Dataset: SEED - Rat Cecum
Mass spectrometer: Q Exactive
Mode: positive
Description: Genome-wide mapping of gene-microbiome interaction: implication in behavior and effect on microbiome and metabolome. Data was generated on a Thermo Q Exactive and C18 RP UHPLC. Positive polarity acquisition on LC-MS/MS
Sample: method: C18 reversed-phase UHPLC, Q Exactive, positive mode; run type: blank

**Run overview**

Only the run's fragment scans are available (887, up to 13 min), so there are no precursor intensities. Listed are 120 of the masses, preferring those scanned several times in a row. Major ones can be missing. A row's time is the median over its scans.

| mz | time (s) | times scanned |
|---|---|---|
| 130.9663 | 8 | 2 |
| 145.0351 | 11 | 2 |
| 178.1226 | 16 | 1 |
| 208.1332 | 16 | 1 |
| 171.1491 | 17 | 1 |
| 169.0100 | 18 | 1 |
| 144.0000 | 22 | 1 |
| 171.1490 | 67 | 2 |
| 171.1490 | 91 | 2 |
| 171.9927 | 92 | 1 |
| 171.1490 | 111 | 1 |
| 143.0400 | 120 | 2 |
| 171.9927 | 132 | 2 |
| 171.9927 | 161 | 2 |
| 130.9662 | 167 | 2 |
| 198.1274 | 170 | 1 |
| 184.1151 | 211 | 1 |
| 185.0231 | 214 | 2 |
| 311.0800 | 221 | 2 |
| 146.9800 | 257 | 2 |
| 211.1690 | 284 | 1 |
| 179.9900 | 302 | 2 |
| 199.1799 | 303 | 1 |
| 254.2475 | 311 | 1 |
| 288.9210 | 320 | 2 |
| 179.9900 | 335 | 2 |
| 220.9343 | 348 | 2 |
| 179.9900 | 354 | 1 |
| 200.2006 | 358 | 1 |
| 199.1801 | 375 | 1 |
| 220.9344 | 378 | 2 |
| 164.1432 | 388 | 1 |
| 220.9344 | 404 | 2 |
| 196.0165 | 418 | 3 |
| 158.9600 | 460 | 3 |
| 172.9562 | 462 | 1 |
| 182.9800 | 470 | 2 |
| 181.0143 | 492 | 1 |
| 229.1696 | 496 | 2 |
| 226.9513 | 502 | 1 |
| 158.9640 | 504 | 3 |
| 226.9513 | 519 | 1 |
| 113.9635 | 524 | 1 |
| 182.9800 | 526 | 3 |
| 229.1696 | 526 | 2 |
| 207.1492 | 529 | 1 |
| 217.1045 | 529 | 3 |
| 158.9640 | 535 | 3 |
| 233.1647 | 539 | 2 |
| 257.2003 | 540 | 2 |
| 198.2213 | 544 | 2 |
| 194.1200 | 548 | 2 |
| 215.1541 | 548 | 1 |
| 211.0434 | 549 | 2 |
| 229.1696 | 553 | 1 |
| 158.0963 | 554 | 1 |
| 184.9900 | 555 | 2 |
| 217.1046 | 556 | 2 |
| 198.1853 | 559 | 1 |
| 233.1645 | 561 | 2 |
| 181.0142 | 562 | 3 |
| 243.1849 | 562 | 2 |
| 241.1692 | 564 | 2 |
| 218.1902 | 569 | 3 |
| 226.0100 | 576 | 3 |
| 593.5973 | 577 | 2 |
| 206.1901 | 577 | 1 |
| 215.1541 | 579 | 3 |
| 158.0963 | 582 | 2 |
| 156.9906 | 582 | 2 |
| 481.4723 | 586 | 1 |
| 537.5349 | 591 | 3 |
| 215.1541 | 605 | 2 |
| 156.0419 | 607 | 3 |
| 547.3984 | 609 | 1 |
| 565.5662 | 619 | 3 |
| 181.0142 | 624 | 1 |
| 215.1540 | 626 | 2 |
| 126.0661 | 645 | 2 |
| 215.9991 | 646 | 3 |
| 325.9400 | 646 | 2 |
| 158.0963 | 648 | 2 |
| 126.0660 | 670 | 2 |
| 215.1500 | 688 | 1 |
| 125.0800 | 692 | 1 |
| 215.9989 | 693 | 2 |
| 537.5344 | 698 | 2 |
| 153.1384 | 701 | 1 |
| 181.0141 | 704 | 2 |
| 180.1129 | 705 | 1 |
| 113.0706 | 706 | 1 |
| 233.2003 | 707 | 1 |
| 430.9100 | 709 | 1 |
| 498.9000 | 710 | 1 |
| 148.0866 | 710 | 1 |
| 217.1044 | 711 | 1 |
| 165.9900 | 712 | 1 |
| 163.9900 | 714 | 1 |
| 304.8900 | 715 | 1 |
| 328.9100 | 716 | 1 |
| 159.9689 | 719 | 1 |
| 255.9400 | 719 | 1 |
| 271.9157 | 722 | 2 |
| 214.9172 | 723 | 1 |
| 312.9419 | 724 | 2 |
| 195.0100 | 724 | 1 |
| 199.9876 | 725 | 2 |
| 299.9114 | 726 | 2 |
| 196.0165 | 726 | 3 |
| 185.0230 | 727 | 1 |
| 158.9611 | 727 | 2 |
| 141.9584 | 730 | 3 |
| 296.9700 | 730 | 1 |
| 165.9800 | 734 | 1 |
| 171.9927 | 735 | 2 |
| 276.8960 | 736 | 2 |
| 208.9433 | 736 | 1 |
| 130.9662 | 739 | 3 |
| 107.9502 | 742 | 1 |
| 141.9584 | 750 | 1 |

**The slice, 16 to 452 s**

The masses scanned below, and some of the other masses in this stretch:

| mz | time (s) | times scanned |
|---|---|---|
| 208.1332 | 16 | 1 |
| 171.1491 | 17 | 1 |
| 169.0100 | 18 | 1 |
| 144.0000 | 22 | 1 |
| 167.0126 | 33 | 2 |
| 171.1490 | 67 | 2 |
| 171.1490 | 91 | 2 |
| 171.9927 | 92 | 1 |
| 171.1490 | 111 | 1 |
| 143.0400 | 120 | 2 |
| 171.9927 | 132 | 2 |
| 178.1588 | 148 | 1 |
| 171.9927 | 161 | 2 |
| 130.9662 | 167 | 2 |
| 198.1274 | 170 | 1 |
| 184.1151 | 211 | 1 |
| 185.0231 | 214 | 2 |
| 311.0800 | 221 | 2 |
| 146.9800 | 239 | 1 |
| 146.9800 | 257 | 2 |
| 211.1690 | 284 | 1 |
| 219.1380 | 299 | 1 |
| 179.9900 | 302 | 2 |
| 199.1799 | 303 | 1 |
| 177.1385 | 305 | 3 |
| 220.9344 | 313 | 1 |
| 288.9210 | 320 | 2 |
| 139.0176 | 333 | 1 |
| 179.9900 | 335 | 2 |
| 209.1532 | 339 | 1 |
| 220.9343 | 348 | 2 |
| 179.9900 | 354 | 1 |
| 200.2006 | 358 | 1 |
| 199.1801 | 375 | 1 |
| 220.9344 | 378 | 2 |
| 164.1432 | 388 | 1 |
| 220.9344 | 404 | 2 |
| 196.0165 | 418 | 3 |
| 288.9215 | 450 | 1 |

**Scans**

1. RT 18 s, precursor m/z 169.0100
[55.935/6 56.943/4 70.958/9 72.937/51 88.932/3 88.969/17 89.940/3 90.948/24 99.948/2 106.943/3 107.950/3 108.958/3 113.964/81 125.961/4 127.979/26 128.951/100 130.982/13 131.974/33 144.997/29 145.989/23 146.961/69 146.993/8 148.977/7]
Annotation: Likely inorganic or metal-containing ion. Estimated probability 0.80.

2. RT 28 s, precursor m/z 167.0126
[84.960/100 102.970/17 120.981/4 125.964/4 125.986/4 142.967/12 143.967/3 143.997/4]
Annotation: Likely inorganic or metal-containing ion. Estimated probability 0.80.

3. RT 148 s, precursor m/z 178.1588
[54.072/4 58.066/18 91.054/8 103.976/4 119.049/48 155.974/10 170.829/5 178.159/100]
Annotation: Ion formula probably C12H20N+.

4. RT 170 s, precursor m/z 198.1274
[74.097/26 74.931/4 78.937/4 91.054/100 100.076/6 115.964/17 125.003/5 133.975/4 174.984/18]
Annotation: Composition C14H16N+; not identified further. A better scan would help confirm this. Estimated probability 0.98.
Assigned peaks:
m/z 91.054 C7H7+

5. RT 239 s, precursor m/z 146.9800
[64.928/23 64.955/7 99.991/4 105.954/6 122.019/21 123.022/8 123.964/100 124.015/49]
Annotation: Likely inorganic or metal-containing ion. A better scan would help confirm this. Estimated probability 0.78.

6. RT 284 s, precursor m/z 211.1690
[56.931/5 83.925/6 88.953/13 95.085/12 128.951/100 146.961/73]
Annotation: Ion formula probably C13H23O2+. This ion alone may not settle the call. Much of the strong signal is not assigned to this ion.

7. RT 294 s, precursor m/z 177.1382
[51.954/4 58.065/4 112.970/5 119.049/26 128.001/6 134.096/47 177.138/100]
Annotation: C11H17N2+; most likely C11H16N2 as [M+H]+. No structure assigned. Estimated probability 0.71.
Candidates for C11H16N2 [M+H]+, with the chance of each:
1-methyl-3-phenylpiperazine, CN1CCNC(c2ccccc2)C1 0.15
1-(3-Methylphenyl)piperazine, Cc1cccc(N2CCNCC2)c1 0.10
1-(4-methylphenyl)piperazine, Cc1ccc(N2CCNCC2)cc1 0.03
none of these 0.72
Assigned peaks:
m/z 177.138 precursor
m/z 134.096 C9H12N+
m/z 58.065 C3H8N+

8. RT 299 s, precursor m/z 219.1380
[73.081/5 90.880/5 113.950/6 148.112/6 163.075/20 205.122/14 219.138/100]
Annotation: Ion formula probably C14H19O2+. Estimated probability 0.68.
Assigned peaks:
m/z 219.138 precursor
m/z 205.122 C13H17O2+
m/z 163.075 C10H11O2+

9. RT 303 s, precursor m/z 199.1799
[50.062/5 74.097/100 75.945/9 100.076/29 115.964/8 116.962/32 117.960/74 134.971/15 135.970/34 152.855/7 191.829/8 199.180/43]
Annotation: C11H23N2O+; most likely C11H22N2O as [M+H]+. No structure assigned.

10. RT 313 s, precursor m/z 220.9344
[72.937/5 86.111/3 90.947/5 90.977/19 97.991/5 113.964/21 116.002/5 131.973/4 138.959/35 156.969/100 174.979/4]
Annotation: Likely inorganic or metal-containing ion. Estimated probability 0.80.

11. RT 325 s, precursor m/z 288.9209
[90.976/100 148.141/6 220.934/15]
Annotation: Likely inorganic or metal-containing ion. A better scan would help confirm this. Estimated probability 0.76.

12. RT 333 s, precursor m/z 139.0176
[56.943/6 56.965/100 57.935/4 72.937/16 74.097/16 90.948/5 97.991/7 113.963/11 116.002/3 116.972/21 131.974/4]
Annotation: Likely inorganic or metal-containing ion. Estimated probability 0.80.

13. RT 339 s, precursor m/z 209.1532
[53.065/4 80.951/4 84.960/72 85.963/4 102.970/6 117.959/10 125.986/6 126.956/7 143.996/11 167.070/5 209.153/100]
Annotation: Ion formula probably C13H21O2+. The call may need more than this one scan.

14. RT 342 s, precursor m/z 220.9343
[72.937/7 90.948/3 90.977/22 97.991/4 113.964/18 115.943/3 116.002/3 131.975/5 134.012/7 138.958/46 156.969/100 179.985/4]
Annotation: Likely inorganic or metal-containing ion. Estimated probability 0.80.

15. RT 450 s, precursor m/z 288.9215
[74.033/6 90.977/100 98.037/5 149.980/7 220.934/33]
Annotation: Likely inorganic or metal-containing ion. Estimated probability 0.65.

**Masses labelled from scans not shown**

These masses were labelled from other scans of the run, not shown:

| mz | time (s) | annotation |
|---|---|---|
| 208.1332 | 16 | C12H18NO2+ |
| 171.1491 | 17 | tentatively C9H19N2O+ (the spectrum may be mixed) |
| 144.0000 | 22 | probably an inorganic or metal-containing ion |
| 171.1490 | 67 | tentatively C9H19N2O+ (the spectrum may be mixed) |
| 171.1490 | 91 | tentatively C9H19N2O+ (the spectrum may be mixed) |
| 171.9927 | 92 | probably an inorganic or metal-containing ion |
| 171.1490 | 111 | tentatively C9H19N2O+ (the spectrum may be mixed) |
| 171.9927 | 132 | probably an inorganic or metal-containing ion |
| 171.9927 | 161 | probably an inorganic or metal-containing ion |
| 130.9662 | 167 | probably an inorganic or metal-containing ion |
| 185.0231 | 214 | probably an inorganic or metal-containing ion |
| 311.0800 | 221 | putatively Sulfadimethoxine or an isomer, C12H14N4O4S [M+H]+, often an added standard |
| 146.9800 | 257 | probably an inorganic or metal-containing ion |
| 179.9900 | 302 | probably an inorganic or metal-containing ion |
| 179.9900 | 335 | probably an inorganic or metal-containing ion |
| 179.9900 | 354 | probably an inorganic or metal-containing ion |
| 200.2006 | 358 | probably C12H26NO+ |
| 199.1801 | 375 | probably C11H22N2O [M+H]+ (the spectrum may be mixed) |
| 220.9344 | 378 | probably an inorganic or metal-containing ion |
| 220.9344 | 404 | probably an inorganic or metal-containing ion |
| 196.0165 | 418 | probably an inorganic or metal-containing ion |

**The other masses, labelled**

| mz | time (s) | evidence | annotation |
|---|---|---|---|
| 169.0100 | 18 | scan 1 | probably an inorganic or metal-containing ion |
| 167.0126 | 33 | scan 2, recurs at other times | probably an inorganic or metal-containing ion (perhaps background, or a peak's tail) |
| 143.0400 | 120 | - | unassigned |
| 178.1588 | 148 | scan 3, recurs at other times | tentatively C12H20N+ (perhaps background, or a peak's tail) |
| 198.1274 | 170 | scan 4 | probably C14H16N+ |
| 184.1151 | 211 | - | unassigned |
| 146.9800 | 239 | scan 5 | probably an inorganic or metal-containing ion |
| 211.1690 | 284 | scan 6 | tentatively C13H23O2+ (the spectrum may be mixed) |
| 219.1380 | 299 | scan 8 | tentatively C14H19O2+ |
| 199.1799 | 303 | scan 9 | probably C11H22N2O [M+H]+ |
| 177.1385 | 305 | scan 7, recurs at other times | probably C11H16N2 [M+H]+ (perhaps background, or a peak's tail) |
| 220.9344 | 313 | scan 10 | probably an inorganic or metal-containing ion |
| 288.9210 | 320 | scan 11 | probably an inorganic or metal-containing ion |
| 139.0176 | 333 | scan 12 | probably an inorganic or metal-containing ion |
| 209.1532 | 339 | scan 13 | tentatively C13H21O2+ |
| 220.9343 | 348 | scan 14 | probably an inorganic or metal-containing ion |
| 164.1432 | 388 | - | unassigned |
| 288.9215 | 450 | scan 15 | probably an inorganic or metal-containing ion |